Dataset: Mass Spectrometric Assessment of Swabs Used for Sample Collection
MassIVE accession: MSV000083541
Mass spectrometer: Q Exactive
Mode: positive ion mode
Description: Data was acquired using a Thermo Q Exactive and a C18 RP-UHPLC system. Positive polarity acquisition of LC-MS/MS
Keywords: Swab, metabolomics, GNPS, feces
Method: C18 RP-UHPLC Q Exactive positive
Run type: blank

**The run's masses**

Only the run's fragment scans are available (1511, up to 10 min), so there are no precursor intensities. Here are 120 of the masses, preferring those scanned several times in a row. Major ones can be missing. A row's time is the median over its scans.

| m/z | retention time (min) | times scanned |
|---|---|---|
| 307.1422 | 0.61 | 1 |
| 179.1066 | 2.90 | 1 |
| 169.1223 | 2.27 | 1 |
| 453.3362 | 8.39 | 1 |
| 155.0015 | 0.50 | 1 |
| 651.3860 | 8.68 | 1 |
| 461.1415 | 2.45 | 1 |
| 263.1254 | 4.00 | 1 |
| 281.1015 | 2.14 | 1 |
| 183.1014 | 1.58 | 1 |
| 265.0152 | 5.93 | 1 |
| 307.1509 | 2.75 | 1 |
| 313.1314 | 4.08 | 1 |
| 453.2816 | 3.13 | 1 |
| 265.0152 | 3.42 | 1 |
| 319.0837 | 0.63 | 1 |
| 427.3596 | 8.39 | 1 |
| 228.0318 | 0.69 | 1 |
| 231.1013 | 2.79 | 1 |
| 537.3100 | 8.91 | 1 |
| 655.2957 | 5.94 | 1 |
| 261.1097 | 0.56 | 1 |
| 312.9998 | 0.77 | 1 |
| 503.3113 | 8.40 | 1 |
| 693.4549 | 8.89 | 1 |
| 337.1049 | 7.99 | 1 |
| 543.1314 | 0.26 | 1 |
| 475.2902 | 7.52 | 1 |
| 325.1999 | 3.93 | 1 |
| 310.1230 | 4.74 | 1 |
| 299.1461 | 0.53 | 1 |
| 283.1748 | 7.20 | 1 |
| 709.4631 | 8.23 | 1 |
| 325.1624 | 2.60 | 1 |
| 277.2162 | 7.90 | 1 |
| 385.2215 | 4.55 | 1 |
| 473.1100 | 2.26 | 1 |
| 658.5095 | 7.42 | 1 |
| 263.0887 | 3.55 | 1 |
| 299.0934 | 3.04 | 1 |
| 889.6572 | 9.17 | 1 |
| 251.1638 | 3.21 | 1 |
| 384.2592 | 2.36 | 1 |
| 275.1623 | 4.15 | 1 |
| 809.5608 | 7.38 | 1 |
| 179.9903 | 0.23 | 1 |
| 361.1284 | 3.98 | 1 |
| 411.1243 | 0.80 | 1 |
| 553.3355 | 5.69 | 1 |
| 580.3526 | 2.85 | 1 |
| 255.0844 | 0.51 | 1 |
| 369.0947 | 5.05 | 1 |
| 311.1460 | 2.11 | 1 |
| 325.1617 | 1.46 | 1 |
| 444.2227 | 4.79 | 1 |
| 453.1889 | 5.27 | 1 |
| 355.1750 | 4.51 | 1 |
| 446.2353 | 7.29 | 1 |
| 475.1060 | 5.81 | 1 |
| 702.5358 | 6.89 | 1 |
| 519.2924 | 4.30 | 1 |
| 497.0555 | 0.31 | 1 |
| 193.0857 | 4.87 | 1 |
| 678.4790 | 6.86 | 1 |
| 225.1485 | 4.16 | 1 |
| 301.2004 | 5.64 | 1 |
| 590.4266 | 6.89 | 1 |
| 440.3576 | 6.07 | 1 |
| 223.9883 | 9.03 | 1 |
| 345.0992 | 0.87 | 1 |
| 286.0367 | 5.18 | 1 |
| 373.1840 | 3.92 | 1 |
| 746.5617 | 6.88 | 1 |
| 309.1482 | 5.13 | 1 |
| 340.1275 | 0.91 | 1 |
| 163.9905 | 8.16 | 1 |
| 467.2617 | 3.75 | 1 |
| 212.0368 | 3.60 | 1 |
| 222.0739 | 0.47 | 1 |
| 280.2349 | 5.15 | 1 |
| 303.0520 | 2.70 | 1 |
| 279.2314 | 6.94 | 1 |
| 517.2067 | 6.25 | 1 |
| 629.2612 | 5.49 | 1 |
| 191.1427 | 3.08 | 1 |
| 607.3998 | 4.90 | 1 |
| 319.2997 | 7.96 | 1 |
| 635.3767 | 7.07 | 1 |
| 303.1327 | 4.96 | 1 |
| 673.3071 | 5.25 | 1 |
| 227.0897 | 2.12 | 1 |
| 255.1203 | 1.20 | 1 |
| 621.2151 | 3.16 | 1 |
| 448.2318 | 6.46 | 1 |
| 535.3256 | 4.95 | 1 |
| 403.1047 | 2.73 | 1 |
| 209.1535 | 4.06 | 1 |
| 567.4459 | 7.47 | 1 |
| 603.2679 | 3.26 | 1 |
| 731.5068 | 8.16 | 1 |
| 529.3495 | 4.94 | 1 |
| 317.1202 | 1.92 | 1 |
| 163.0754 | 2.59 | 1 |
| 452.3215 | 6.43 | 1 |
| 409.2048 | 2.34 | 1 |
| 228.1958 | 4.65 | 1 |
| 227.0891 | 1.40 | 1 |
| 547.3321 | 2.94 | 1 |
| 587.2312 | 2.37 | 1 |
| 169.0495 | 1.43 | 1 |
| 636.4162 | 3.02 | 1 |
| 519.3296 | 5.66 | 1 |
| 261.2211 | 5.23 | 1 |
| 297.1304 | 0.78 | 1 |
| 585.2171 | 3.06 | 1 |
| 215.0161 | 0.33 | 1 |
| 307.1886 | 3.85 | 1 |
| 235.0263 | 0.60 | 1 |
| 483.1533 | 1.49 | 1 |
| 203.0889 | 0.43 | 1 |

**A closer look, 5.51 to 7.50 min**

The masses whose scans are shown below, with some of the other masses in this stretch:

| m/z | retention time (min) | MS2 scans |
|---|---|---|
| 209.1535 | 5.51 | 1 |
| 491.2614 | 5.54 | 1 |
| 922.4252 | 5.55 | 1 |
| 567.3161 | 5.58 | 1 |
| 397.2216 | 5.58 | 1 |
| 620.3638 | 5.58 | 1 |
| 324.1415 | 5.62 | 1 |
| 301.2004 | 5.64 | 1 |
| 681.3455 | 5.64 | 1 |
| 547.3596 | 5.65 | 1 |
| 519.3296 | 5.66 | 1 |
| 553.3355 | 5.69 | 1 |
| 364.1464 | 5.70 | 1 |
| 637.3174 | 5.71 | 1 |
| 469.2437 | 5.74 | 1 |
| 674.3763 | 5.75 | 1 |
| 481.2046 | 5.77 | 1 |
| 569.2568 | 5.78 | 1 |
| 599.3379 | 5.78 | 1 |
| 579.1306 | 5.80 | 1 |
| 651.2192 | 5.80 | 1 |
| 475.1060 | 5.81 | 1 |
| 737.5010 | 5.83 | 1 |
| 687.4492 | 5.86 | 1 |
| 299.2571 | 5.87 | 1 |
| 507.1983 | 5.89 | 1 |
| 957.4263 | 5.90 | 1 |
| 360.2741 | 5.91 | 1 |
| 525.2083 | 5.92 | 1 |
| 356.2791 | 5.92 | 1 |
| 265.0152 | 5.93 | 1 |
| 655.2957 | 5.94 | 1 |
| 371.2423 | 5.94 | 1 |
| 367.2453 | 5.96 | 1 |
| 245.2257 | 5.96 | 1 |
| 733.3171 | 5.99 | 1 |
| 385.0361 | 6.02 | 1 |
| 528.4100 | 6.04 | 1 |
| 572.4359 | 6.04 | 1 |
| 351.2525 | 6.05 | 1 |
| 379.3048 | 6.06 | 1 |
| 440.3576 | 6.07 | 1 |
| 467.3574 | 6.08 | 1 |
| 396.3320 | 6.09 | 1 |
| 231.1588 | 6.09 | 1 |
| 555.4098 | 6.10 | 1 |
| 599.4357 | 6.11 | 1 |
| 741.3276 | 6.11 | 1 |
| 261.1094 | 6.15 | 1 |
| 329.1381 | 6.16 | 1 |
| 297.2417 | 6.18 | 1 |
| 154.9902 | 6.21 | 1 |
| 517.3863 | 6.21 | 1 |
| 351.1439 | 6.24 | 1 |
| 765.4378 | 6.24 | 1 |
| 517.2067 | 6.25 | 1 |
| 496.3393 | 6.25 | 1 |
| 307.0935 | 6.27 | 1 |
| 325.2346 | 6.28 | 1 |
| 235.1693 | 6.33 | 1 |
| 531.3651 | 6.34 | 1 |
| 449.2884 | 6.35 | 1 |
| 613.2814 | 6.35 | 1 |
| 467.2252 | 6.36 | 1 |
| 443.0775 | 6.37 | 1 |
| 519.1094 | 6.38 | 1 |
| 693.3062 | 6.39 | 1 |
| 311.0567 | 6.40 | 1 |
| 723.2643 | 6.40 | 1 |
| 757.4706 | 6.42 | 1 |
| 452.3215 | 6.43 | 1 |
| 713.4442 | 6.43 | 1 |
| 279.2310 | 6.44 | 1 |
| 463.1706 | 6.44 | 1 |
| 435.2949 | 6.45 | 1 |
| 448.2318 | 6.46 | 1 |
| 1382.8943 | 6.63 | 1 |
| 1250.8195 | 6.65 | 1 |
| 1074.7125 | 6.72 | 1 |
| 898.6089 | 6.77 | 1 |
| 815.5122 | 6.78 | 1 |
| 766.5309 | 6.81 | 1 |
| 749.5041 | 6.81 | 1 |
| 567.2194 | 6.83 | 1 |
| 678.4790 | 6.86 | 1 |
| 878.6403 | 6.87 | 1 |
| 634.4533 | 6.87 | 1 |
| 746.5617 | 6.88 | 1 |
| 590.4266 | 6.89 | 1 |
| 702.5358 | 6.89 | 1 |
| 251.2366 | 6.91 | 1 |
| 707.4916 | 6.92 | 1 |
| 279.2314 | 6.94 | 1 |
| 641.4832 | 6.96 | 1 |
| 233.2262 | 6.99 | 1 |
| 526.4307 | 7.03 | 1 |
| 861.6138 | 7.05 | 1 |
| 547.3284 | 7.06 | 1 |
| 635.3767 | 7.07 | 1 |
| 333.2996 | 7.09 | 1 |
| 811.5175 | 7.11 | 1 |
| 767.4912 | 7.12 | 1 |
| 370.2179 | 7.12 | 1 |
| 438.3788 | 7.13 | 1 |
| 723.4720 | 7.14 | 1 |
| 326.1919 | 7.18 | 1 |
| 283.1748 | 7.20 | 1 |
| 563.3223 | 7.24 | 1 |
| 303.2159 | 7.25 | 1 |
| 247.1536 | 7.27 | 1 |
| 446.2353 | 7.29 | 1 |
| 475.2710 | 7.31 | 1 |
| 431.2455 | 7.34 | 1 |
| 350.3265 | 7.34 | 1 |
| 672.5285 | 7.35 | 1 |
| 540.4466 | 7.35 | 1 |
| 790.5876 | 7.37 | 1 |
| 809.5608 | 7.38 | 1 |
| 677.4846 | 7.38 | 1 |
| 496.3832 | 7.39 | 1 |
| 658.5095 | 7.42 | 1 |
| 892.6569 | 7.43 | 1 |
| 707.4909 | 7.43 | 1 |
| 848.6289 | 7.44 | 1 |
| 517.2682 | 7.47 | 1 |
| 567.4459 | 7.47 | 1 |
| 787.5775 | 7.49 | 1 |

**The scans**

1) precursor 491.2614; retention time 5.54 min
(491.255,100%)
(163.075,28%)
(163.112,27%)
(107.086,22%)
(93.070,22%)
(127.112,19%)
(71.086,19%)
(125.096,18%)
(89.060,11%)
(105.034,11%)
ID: Low-mass fragments fit 163.112 C11H15O+, 125.096 C8H13O+, 107.086 C8H11+, 93.070 C7H9+, 89.060 C4H9O2+, 71.086 C5H11+.

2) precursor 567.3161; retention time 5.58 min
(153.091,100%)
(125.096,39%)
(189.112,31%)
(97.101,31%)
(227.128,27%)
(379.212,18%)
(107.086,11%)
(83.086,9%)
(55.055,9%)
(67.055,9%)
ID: Tentative composition C30H47O10+. Another ion of the same compound would help confirm this.
Fragment ions: 379.212 C21H31O6+ | 227.128 C12H19O4+ | 189.112 C9H17O4+ | 153.091 C9H13O2+ | 125.096 C8H13O+ | 107.086 C8H11+ | 97.101 C7H13+ | 83.086 C6H11+ | 67.055 C5H7+ | 55.055 C4H7+

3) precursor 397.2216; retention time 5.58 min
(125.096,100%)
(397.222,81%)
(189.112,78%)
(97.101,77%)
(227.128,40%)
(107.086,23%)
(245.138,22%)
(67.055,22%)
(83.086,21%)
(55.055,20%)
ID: Tentative composition C21H33O7+. Another ion of the same compound would help confirm this.
Fragment ions: 397.222 C21H33O7+ (precursor) | 245.138 C12H21O5+ | 227.128 C12H19O4+ | 189.112 C9H17O4+ | 125.096 C8H13O+ | 107.086 C8H11+ | 97.101 C7H13+ | 83.086 C6H11+ | 67.055 C5H7+ | 55.055 C4H7+

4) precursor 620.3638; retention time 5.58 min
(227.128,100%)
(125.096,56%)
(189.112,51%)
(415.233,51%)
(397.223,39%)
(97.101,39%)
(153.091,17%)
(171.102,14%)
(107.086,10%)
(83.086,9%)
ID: Tentative composition C30H54NO12+.
Fragment ions: 415.233 C21H35O8+ | 397.223 C21H33O7+ | 227.128 C12H19O4+ | 189.112 C9H17O4+ | 171.102 C9H15O3+ | 153.091 C9H13O2+ | 125.096 C8H13O+ | 107.086 C8H11+ | 97.101 C7H13+ | 83.086 C6H11+

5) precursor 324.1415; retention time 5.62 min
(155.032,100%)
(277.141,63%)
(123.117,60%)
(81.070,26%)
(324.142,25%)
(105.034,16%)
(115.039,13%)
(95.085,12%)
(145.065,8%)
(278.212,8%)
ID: Ion C14H23NNaO6+, likely [M+Na]+ of C14H23NO6; structure open. Likely class: Fatty Acyls.
Fragment ions: 324.142 C14H23NNaO6+ (precursor) | 155.032 C5H8NaO4+ | 145.065 C10H9O+ | 123.117 C9H15+ | 115.039 C5H7O3+ | 105.034 C7H5O+ | 95.085 C7H11+ | 81.070 C6H9+

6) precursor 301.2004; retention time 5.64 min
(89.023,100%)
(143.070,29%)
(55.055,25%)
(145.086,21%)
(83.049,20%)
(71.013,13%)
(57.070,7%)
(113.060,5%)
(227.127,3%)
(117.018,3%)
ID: The ion is C16H29O5+. Likely class: Fatty Acyls.
Fragment ions: 145.086 C7H13O3+ | 143.070 C7H11O3+ | 113.060 C6H9O2+ | 89.023 C3H5O3+ | 83.049 C5H7O+ | 71.013 C3H3O2+ | 57.070 C4H9+ | 55.055 C4H7+
Candidates for C16H28O5 [M+H]+, with the chance of each: C=C(C)COC(CC(=O)OCCCC)C(=O)OCCCC (in silico) (7%) | C=CCCOC(CC(=O)OCCCC)C(=O)OCCCC (in silico) (3%) | other (90%)

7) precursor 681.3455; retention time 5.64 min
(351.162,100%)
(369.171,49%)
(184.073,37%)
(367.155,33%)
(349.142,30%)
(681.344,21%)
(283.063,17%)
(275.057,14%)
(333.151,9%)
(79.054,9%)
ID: Low-mass fragments fit 79.054 C6H7+.

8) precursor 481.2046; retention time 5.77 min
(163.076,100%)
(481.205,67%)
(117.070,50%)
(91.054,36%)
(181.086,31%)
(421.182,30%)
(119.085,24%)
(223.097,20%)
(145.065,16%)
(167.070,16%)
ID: Ranked ion formulas (unconfirmed): C17H38O13P+, score 0.11; C19H33N2O12+, score 0.09; C22H34NaO10+, score 0.09. Low-mass fragments fit 119.085 C9H11+, 117.070 C9H9+, 91.054 C7H7+.

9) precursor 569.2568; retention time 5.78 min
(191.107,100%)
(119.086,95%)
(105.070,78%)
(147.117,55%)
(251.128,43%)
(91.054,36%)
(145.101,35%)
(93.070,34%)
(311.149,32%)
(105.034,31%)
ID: Ranked ion formulas (unconfirmed): C28H41O12+, score 0.31. Low-mass fragments fit 147.117 C11H15+, 145.101 C11H13+, 119.086 C9H11+, 105.070 C8H9+, 93.070 C7H9+, 91.054 C7H7+.

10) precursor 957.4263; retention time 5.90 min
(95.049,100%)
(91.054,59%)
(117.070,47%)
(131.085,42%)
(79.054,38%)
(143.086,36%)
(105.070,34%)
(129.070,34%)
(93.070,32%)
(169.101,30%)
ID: Low-mass fragments fit 169.101 C13H13+, 143.086 C11H11+, 131.085 C10H11+, 129.070 C10H9+, 117.070 C9H9+, 105.070 C8H9+, 93.070 C7H9+, 91.054 C7H7+, 79.054 C6H7+.

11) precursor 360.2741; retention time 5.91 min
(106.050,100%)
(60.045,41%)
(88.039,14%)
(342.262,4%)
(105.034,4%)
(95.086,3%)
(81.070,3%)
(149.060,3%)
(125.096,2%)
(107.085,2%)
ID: Ion C19H38NO5+, likely [M+H]+ of C19H37NO5; structure open. Likely class: Carboxylic acids and derivatives.
Fragment ions: 106.050 C3H8NO3+ | 105.034 C7H5O+ | 88.039 C3H6NO2+ | 60.045 C2H6NO+
Candidates for C19H37NO5 [M+H]+, with the chance of each: O=C(CCCCCCCCCCCCCCCO)NC(CO)C(=O)O (in silico) (10%) | 3-hydroxyhexadecanoyl serine, CCCCCCCCCCCCCC(O)CC(=O)NC(CO)C(=O)O (in silico) (4%) | other (86%)

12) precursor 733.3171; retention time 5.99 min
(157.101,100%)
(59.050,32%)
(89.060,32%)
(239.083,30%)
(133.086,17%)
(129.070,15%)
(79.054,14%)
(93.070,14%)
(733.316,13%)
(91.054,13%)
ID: Level 4: C29H54N2O17P+.
Fragment ions: 733.316 C29H54N2O17P+ (precursor) | 239.083 C12H16O3P+ | 157.101 C12H13+ | 133.086 C6H13O3+ | 129.070 C10H9+ | 93.070 C7H9+ | 91.054 C7H7+ | 89.060 C4H9O2+ | 79.054 C6H7+ | 59.050 C3H7O+

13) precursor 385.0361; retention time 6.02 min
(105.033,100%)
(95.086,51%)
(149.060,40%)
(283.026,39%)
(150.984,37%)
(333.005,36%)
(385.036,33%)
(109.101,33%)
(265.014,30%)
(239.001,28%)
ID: Ranked ion formulas (unconfirmed): C14H14ClN4O5S+, score 0.10. Low-mass fragments fit 109.101 C8H13+, 95.086 C7H11+.

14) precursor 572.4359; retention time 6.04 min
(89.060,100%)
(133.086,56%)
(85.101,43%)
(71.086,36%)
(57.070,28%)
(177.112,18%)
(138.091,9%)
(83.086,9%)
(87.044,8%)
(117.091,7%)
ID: Tentatively CCCCCCCCCCOCCOCCOCCOCCOCCOCCOCCOCCOCCO or a related isomer (C28H58O10, [M+NH4]+).
Fragment ions: 177.112 C8H17O4+ | 133.086 C6H13O3+ | 117.091 C6H13O2+ | 89.060 C4H9O2+ | 87.044 C4H7O2+ | 85.101 C6H13+ | 83.086 C6H11+ | 71.086 C5H11+ | 57.070 C4H9+

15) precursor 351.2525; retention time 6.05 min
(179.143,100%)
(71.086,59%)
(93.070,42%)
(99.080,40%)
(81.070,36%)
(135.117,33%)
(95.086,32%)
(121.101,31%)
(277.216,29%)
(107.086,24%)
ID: The ion is C21H35O4+.
Fragment ions: 277.216 C18H29O2+ | 179.143 C12H19O+ | 135.117 C10H15+ | 121.101 C9H13+ | 107.086 C8H11+ | 99.080 C6H11O+ | 95.086 C7H11+ | 93.070 C7H9+ | 81.070 C6H9+ | 71.086 C5H11+

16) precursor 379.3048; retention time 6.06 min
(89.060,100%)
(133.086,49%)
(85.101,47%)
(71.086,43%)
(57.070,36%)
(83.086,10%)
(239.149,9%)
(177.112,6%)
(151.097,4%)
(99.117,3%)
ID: The ion is C20H43O6+. Likely class: Organooxygen compounds.
Fragment ions: 239.149 C10H23O6+ | 177.112 C8H17O4+ | 133.086 C6H13O3+ | 89.060 C4H9O2+ | 85.101 C6H13+ | 83.086 C6H11+ | 71.086 C5H11+ | 57.070 C4H9+

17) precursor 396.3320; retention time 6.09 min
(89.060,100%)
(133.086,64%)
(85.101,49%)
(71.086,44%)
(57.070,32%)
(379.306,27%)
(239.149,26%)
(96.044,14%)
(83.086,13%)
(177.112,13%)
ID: Tentatively 2-[2-[2-[2-(2-decoxyethoxy)ethoxy]ethoxy]ethoxy]ethanol, CCCCCCCCCCOCCOCCOCCOCCOCCO or a related isomer (C20H42O6, [M+NH4]+). Likely class: Organooxygen compounds.
Fragment ions: 379.306 C20H43O6+ | 239.149 C10H23O6+ | 177.112 C8H17O4+ | 133.086 C6H13O3+ | 89.060 C4H9O2+ | 85.101 C6H13+ | 83.086 C6H11+ | 71.086 C5H11+ | 57.070 C4H9+

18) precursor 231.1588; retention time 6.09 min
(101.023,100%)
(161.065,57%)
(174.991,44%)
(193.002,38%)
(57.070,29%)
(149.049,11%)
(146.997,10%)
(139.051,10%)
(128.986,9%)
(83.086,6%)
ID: Tentative composition C12H23O4+. Another ion of the same compound would help confirm this.

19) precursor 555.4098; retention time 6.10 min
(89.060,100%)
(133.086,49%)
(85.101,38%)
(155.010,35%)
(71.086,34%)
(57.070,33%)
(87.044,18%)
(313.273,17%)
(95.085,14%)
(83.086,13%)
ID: Elutes with scan 14, and together they fit one molecule, C28H58O10, as [M+NH4]+ there and [M+H]+ here. So this ion is probably C28H59O10+.
Fragment ions: 133.086 C6H13O3+ | 95.085 C7H11+ | 89.060 C4H9O2+ | 87.044 C4H7O2+ | 85.101 C6H13+ | 83.086 C6H11+ | 71.086 C5H11+ | 57.070 C4H9+
Candidates for C28H58O10 [M+H]+, with the chance of each: CCCCCCCCCCOCCOCCOCCOCCOCCOCCOCCOCCOCCO (52%) | CC(C)CCCCCCCOCCOCCOCCOCCOCCOCCOCCOCCOCCO (6%) | other (42%)

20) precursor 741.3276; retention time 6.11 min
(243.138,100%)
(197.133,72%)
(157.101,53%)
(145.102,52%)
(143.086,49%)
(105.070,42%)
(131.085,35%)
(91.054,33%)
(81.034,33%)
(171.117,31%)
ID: Ranked ion formulas (unconfirmed): C31H53N2O18+, score 0.53; C43H49O11+, score 0.31. If C31H53N2O18+: fragment formulas: 243.138 C16H19O2+, 197.133 C15H17+, 171.117 C13H15+, 157.101 C12H13+, 145.102 C11H13+, 143.086 C11H11+, 131.085 C10H11+, 105.070 C8H9+, 91.054 C7H7+, 81.034 C5H5O+.

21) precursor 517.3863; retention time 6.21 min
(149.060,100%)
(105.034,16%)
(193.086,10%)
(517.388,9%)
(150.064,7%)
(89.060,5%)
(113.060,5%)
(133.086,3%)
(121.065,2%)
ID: Ranked ion formulas (unconfirmed): C32H53O5+, score 0.37; C27H53N2O7+, score 0.09.

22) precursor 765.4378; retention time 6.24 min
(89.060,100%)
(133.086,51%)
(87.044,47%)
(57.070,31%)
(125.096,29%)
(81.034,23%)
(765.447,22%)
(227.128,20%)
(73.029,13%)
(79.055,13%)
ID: Tentative composition C36H65N2O15+. Another ion of the same compound would help confirm this.
Fragment ions: 765.447 C36H65N2O15+ (precursor) | 227.128 C12H19O4+ | 133.086 C6H13O3+ | 125.096 C8H13O+ | 89.060 C4H9O2+ | 87.044 C4H7O2+ | 81.034 C5H5O+ | 79.055 C6H7+ | 73.029 C3H5O2+ | 57.070 C4H9+

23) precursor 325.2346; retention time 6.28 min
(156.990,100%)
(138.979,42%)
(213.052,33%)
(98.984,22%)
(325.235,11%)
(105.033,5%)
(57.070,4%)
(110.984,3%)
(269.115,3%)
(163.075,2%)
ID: Tentative composition C17H34NaO4+.

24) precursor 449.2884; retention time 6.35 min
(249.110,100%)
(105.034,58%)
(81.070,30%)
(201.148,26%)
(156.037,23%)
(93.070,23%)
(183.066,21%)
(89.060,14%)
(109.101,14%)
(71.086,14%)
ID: Low-mass fragments fit 109.101 C8H13+, 93.070 C7H9+, 89.060 C4H9O2+, 81.070 C6H9+, 71.086 C5H11+.

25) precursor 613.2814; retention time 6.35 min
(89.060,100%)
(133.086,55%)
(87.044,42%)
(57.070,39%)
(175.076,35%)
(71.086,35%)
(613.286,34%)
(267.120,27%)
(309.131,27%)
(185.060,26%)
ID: Tentative composition C26H49N2O10S2+. The call may need more than this one scan.
Fragment ions: 613.286 C26H49N2O10S2+ (precursor) | 185.060 C12H9O2+ | 175.076 C11H11O2+ | 133.086 C6H13O3+ | 89.060 C4H9O2+ | 87.044 C4H7O2+ | 71.086 C5H11+ | 57.070 C4H9+

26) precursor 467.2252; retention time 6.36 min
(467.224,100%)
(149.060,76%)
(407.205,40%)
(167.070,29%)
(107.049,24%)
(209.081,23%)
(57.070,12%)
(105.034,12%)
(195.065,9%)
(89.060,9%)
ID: Ranked ion formulas (unconfirmed): C24H35O9+, score 0.13. Mass differences fit C2H4O2 to 407.205. Low-mass fragments fit 89.060 C4H9O2+, 57.070 C4H9+.

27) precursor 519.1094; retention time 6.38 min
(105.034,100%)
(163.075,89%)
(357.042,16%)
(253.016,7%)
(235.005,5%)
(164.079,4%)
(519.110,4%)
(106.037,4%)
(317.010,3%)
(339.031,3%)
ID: Ranked ion formulas (unconfirmed): C20H27N2O10S2+, score 0.34.

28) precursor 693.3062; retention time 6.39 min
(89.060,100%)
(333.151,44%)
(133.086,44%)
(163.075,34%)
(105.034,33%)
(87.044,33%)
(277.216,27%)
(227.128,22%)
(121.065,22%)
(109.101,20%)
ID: Ranked ion formulas (unconfirmed): C30H49N2O16+, score 0.26. Low-mass fragments fit 133.086 C6H13O3+, 121.065 C8H9O+, 109.101 C8H13+, 89.060 C4H9O2+, 87.044 C4H7O2+.

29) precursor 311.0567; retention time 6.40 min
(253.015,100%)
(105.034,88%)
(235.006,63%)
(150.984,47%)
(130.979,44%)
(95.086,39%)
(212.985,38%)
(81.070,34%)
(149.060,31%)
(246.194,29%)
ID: Tentative composition C11H13F2O8+.
Fragment ions: 253.015 C8H7F2O7+ | 235.006 C8H5F2O6+ | 212.985 C5H3F2O7+ | 150.984 C4HF2O4+ | 149.060 C9H9O2+ | 105.034 C7H5O+ | 95.086 C7H11+ | 81.070 C6H9+

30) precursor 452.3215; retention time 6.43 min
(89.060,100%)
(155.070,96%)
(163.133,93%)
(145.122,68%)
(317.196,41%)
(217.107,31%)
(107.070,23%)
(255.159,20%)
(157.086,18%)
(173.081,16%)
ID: [M+NH4]+ of C22H42O8, probably Bis[2-(2-butoxyethoxy)ethyl] hexandioate, CCCCOCCOCCOC(=O)CCCCC(=O)OCCOCCOCCCC.
Fragment ions: 217.107 C10H17O5+ | 173.081 C8H13O4+ | 163.133 C8H19O3+ (piece *OCCOCCOCCCC) | 157.086 C8H13O3+ | 155.070 C8H11O3+ | 145.122 C8H17O2+ (piece *CCOCCOCCCC) | 107.070 C4H11O3+ | 89.060 C4H9O2+
Candidates for C22H42O8 [M+NH4]+, with the chance of each: Bis[2-(2-butoxyethoxy)ethyl] hexandioate, CCCCOCCOCCOC(=O)CCCCC(=O)OCCOCCOCCCC (71%) | bis[2-(2-butoxyethoxy)ethyl] 2-propylpropanedioate, CCCCOCCOCCOC(=O)C(CCC)C(=O)OCCOCCOCCCC (3%) | other (26%)

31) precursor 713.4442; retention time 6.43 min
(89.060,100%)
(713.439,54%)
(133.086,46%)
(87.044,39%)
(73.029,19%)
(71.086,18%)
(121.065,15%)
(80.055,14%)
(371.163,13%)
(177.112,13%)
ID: Ranked ion formulas (unconfirmed): C38H65O12+, score 0.17. Low-mass fragments fit 133.086 C6H13O3+, 121.065 C8H9O+, 89.060 C4H9O2+, 87.044 C4H7O2+, 73.029 C3H5O2+, 71.086 C5H11+.

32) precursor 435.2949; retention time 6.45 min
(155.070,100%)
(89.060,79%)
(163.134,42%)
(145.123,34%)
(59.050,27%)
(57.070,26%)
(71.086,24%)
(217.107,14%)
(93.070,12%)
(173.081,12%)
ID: Comes out with scan 30, and the two masses fit one molecule, C22H42O8, as [M+NH4]+ there and [M+H]+ here. So this ion is probably C22H43O8+.
Fragment ions: 217.107 C10H17O5+ | 173.081 C8H13O4+ | 163.134 C8H19O3+ | 155.070 C8H11O3+ | 145.123 C8H17O2+ | 93.070 C7H9+ | 89.060 C4H9O2+ | 71.086 C5H11+ | 59.050 C3H7O+ | 57.070 C4H9+
Candidates for C22H42O8 [M+H]+, with the chance of each: Bis[2-(2-butoxyethoxy)ethyl] hexandioate, CCCCOCCOCCOC(=O)CCCCC(=O)OCCOCCOCCCC (29%) | bis[2-[2-(2-methylpropoxy)ethoxy]ethyl] hexanedioate, CC(C)COCCOCCOC(=O)CCCCC(=O)OCCOCCOCC(C)C (3%) | bis[2-(2-butoxyethoxy)ethyl] 3-methylpentanedioate, CCCCOCCOCCOC(=O)CC(C)CC(=O)OCCOCCOCCCC (3%) | bis[2-(2-butoxyethoxy)ethyl] 2-propylpropanedioate, CCCCOCCOCCOC(=O)C(CCC)C(=O)OCCOCCOCCCC (3%) | other (62%)

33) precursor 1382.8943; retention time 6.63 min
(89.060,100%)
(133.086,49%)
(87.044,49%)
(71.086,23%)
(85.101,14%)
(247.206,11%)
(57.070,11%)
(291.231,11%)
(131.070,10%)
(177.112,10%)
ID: Low-mass fragments fit 133.086 C6H13O3+, 131.070 C6H11O3+, 89.060 C4H9O2+, 87.044 C4H7O2+, 85.101 C6H13+, 71.086 C5H11+, 57.070 C4H9+.

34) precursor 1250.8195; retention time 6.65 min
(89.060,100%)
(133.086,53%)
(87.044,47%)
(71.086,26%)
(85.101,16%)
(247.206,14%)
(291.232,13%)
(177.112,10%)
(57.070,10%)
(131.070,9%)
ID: Low-mass fragments fit 133.086 C6H13O3+, 131.070 C6H11O3+, 89.060 C4H9O2+, 87.044 C4H7O2+, 85.101 C6H13+, 71.086 C5H11+, 57.070 C4H9+.

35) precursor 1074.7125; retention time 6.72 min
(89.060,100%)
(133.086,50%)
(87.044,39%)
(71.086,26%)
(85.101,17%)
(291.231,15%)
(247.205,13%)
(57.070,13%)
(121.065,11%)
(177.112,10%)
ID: Low-mass fragments fit 133.086 C6H13O3+, 89.060 C4H9O2+, 87.044 C4H7O2+, 85.101 C6H13+, 71.086 C5H11+, 57.070 C4H9+.

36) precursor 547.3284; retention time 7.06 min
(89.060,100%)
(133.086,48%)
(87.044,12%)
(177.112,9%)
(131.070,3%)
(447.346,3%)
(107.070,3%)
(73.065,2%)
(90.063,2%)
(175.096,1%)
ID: [M+H]+ of C24H50O13; probably dodecaethylene glycol, OCCOCCOCCOCCOCCOCCOCCOCCOCCOCCOCCOCCO or a near isomer.
Fragment ions: 177.112 C8H17O4+ | 133.086 C6H13O3+ | 89.060 C4H9O2+ | 87.044 C4H7O2+
Candidates for C24H50O13 [M+H]+, with the chance of each: dodecaethylene glycol, OCCOCCOCCOCCOCCOCCOCCOCCOCCOCCOCCOCCO (42%) | other (58%)

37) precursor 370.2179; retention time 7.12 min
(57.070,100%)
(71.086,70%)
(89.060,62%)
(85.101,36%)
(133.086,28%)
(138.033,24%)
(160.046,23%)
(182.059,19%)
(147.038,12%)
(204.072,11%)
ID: Low-mass fragments fit 133.086 C6H13O3+, 89.060 C4H9O2+, 85.101 C6H13+, 71.086 C5H11+, 57.070 C4H9+.

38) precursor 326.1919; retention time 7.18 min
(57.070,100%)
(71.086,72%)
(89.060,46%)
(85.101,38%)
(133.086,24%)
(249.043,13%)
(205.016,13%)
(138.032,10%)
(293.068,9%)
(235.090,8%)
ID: Ranked ion formulas (unconfirmed): C12H28N3O7+, score 0.09. Low-mass fragments fit 133.086 C6H13O3+, 89.060 C4H9O2+, 85.101 C6H13+, 71.086 C5H11+, 57.070 C4H9+.

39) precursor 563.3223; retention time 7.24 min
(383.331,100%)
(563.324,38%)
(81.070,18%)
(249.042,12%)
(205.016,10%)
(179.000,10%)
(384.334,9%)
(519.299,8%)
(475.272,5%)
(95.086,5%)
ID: Low-mass fragments fit 95.086 C7H11+, 81.070 C6H9+.

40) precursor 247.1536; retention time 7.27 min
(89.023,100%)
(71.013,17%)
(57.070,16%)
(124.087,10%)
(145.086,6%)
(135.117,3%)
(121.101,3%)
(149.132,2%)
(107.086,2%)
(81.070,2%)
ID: Tentatively dibutyl (s)-malate, CCCCOC(=O)CC(O)C(=O)OCCCC or a related isomer (C12H22O5, [M+H]+). Likely class: Hydroxy acids and derivatives.
Fragment ions: 145.086 C7H13O3+ | 89.023 C3H5O3+ | 71.013 C3H3O2+ | 57.070 C4H9+
Candidates for C12H22O5 [M+H]+, with the chance of each: dibutyl (s)-malate, CCCCOC(=O)CC(O)C(=O)OCCCC (39%) | other (61%)

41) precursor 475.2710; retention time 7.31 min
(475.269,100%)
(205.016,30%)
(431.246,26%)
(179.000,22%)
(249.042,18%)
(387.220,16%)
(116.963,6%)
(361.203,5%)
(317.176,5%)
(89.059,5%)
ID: Low-mass fragments fit 89.059 C4H9O2+.

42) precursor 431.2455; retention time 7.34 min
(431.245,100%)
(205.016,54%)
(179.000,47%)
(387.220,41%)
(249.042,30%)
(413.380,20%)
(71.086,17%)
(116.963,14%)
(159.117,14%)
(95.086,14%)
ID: Ranked ion formulas (unconfirmed): C22H39O6S+, score 0.18. Low-mass fragments fit 159.117 C12H15+, 95.086 C7H11+, 71.086 C5H11+.

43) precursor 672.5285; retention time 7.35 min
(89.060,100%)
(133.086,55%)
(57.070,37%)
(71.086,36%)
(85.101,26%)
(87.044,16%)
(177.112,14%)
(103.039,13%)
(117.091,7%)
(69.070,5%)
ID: Tentatively CCCCCCCCCCCCCCOCCOCCOCCOCCOCCOCCOCCOCCOCCOCCO or a related isomer (C34H70O11, [M+NH4]+). Likely class: Organooxygen compounds.
Fragment ions: 177.112 C8H17O4+ | 133.086 C6H13O3+ | 117.091 C6H13O2+ | 103.039 C4H7O3+ | 89.060 C4H9O2+ | 87.044 C4H7O2+ | 85.101 C6H13+ | 71.086 C5H11+ | 69.070 C5H9+ | 57.070 C4H9+

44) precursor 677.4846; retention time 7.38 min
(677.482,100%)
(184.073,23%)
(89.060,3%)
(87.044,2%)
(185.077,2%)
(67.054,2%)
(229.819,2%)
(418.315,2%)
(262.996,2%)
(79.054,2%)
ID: Comes out with scan 43, and together they fit one molecule, C34H70O11, as [M+NH4]+ there and [M+Na]+ here. Going by this scan only: Ranked ion formulas (unconfirmed): C35H70N2O8P+, score 0.20. Low-mass fragments fit 89.060 C4H9O2+, 87.044 C4H7O2+, 79.054 C6H7+, 67.054 C5H7+.

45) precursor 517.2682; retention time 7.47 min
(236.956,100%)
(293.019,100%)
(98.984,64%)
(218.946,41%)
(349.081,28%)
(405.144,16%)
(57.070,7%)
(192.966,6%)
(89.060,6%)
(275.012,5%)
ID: Ranked ion formulas (unconfirmed): C22H47O9P2+, score 0.27. Low-mass fragments fit 89.060 C4H9O2+, 57.070 C4H9+.

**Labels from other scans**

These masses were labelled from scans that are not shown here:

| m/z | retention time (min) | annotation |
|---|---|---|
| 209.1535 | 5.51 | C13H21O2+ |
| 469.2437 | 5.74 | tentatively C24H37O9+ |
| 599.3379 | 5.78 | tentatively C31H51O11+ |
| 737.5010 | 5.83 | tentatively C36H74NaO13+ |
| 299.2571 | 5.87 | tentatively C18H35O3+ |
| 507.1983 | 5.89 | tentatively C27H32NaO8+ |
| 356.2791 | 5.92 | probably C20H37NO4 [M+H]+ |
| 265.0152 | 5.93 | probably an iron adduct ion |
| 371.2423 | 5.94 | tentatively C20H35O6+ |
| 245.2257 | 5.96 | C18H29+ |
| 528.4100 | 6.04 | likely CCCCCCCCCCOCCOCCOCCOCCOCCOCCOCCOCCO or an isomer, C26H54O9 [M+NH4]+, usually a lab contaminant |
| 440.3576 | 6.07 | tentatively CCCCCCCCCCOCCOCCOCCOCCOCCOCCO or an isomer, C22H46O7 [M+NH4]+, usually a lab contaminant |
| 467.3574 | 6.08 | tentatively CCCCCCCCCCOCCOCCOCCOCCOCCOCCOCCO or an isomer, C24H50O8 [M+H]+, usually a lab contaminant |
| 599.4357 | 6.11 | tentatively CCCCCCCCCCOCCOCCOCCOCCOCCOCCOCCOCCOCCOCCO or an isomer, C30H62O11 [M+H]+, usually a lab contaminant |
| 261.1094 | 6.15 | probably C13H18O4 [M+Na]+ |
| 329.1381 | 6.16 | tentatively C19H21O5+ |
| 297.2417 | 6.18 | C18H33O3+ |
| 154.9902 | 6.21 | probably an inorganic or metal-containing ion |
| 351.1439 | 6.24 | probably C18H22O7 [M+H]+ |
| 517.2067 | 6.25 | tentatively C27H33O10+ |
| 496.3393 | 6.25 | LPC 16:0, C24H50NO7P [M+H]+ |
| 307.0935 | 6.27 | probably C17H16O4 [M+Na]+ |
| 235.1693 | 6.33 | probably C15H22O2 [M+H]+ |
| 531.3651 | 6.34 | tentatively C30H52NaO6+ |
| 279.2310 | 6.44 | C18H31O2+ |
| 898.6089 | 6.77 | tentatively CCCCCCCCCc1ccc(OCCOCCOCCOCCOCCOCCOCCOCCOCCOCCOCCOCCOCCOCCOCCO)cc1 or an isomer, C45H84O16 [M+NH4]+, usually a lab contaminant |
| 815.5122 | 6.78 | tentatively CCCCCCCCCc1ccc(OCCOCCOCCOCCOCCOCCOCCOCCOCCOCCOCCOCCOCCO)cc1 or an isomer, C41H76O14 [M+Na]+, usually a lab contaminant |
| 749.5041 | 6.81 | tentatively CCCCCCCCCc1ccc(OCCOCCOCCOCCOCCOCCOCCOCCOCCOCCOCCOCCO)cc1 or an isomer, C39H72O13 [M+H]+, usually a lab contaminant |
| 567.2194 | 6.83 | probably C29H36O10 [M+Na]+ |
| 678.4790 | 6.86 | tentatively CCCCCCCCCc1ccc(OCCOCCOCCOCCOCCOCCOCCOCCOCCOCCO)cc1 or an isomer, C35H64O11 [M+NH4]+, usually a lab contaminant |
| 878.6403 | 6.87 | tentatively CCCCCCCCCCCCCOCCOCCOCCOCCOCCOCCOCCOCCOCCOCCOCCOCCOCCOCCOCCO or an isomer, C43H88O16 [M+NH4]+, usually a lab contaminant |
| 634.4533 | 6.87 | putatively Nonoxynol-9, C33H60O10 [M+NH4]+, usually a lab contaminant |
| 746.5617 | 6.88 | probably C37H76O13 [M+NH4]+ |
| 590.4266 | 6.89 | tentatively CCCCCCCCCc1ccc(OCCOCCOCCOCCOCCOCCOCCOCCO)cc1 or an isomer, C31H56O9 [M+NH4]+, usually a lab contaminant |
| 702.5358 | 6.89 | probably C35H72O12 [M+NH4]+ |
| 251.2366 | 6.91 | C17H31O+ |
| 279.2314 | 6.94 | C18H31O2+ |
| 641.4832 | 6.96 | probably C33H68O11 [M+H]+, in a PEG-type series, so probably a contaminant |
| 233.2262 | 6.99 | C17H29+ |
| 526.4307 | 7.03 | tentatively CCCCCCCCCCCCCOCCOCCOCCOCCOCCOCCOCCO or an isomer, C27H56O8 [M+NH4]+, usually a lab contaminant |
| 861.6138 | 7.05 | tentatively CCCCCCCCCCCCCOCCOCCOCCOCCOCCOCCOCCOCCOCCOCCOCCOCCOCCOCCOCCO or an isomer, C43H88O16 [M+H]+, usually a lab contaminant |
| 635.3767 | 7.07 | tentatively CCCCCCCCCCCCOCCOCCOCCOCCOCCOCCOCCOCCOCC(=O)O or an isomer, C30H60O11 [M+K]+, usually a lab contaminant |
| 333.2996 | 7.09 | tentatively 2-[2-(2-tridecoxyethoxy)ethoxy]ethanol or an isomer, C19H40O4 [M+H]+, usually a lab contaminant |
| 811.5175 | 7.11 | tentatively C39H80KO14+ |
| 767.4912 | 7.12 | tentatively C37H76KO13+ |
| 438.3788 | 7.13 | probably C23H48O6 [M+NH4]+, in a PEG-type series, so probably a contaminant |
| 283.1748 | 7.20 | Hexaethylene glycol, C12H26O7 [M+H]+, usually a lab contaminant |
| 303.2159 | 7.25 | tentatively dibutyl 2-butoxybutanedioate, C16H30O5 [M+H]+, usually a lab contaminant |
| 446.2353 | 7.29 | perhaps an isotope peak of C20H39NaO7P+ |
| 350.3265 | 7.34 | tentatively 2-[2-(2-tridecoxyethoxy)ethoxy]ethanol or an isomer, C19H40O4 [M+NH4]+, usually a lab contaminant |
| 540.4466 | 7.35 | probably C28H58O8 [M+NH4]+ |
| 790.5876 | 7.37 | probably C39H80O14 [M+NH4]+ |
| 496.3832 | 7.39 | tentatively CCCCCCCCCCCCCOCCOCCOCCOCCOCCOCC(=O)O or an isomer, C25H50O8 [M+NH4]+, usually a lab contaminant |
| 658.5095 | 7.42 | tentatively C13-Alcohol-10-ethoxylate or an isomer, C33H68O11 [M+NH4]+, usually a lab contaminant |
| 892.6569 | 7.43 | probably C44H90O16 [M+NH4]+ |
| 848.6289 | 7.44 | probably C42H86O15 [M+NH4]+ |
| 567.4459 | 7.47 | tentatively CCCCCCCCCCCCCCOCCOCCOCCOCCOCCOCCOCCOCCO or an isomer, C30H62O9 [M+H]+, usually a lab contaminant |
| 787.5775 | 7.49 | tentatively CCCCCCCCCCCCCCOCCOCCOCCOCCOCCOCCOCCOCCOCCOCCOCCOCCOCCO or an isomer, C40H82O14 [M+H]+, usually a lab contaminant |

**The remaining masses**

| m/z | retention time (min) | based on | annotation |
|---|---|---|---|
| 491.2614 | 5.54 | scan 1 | no label |
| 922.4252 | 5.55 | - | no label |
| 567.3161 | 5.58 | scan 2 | tentatively C30H47O10+ |
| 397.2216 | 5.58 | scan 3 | tentatively C21H33O7+ |
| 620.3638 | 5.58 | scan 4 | tentatively C30H54NO12+ |
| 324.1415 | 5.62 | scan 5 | probably C14H23NO6 [M+Na]+ |
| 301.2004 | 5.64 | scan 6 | C16H29O5+ |
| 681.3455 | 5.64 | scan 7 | no label |
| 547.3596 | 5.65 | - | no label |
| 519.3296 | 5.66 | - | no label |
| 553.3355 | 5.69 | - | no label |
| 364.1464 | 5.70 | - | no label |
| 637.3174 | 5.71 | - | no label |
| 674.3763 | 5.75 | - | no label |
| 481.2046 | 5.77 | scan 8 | no label |
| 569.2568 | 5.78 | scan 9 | no label |
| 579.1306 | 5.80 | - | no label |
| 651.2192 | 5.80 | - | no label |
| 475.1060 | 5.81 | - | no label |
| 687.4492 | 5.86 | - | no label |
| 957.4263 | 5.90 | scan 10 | no label |
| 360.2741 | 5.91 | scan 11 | probably C19H37NO5 [M+H]+ |
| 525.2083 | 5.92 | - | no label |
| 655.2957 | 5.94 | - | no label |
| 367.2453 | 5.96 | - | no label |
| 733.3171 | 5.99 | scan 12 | C29H54N2O17P+ |
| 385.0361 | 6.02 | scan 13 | no label |
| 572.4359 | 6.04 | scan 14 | tentatively CCCCCCCCCCOCCOCCOCCOCCOCCOCCOCCOCCOCCO or an isomer, C28H58O10 [M+NH4]+, usually a lab contaminant |
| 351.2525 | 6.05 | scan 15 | C21H35O4+ |
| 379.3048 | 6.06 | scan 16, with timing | probably [M+H]+ of the molecule that gives 396.3320 (C20H42O6), usually a lab contaminant |
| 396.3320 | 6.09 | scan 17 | tentatively 2-[2-[2-[2-(2-decoxyethoxy)ethoxy]ethoxy]ethoxy]ethanol or an isomer, C20H42O6 [M+NH4]+, usually a lab contaminant |
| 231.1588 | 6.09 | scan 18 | tentatively C12H23O4+ |
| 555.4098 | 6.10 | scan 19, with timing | probably [M+H]+ of the molecule that gives 572.4359 (tentatively CCCCCCCCCCOCCOCCOCCOCCOCCOCCOCCOCCOCCO or an isomer), usually a lab contaminant |
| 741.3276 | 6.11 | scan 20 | no label |
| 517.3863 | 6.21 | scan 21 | no label |
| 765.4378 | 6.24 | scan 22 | tentatively C36H65N2O15+ |
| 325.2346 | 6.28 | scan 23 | tentatively C17H34NaO4+ |
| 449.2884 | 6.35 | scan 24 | no label |
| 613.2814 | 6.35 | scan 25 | tentatively C26H49N2O10S2+ |
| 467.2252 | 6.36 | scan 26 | no label |
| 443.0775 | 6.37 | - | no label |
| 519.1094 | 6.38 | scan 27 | no label |
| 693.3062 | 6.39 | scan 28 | no label |
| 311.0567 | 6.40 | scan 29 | tentatively C11H13F2O8+ |
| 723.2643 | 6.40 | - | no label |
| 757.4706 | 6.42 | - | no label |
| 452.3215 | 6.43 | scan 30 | likely Bis[2-(2-butoxyethoxy)ethyl] hexandioate, C22H42O8 [M+NH4]+, usually a lab contaminant |
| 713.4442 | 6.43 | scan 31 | no label |
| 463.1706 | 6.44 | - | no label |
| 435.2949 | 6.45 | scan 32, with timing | probably [M+H]+ of the molecule that gives 452.3215 (likely Bis[2-(2-butoxyethoxy)ethyl] hexandioate), usually a lab contaminant |
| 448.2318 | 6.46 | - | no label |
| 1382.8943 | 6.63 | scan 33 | no label |
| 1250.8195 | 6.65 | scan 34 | no label |
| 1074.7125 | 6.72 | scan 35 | no label |
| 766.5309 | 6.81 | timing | probably [M+NH4]+ of the molecule that gives 749.5041 (C39H72O13), usually a lab contaminant |
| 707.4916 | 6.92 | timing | probably [M+Na]+ of the molecule that gives 702.5358 (C35H72O12) |
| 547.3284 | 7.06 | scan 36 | likely dodecaethylene glycol or an isomer, C24H50O13 [M+H]+, usually a lab contaminant |
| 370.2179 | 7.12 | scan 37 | no label |
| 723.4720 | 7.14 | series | probably a PEG-type polymer or detergent, one of a series with steps of C2H4O |
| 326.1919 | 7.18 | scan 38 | no label |
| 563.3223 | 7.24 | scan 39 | no label |
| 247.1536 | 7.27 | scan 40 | tentatively dibutyl (s)-malate or an isomer, C12H22O5 [M+H]+, usually a lab contaminant |
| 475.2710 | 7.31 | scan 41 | no label |
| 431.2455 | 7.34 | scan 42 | no label |
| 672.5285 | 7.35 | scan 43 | tentatively CCCCCCCCCCCCCCOCCOCCOCCOCCOCCOCCOCCOCCOCCOCCO or an isomer, C34H70O11 [M+NH4]+, usually a lab contaminant |
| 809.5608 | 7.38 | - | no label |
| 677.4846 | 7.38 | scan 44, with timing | probably [M+Na]+ of the molecule that gives 672.5285 (C34H70O11), usually a lab contaminant |
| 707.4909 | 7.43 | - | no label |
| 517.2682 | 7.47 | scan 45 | no label |

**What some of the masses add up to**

- At 6.04 min, 2 masses probably come from one molecule, tentatively CCCCCCCCCCOCCOCCOCCOCCOCCOCCOCCOCCOCCO or an isomer (C28H58O10), usually a lab contaminant: 572.4359 [M+NH4]+ and 555.4098 [M+H]+.
- At 6.09 min, 2 masses probably come from one molecule, tentatively 2-[2-[2-[2-(2-decoxyethoxy)ethoxy]ethoxy]ethoxy]ethanol or an isomer (C20H42O6), usually a lab contaminant: 396.3320 [M+NH4]+ and 379.3048 [M+H]+.
- At 6.43 min, 2 masses probably come from one molecule, likely Bis[2-(2-butoxyethoxy)ethyl] hexandioate (C22H42O8), usually a lab contaminant: 452.3215 [M+NH4]+ and 435.2949 [M+H]+.
- At 6.81 min, 2 masses probably come from one molecule, tentatively CCCCCCCCCc1ccc(OCCOCCOCCOCCOCCOCCOCCOCCOCCOCCOCCOCCO)cc1 or an isomer (C39H72O13), usually a lab contaminant: 749.5041 [M+H]+ and 766.5309 [M+NH4]+.
- At 6.89 min, 2 masses probably come from one molecule, C35H72O12: 702.5358 [M+NH4]+ and 707.4916 [M+Na]+.
- At 7.35 min, 2 masses probably come from one molecule, tentatively CCCCCCCCCCCCCCOCCOCCOCCOCCOCCOCCOCCOCCOCCOCCO or an isomer (C34H70O11), usually a lab contaminant: 672.5285 [M+NH4]+ and 677.4846 [M+Na]+.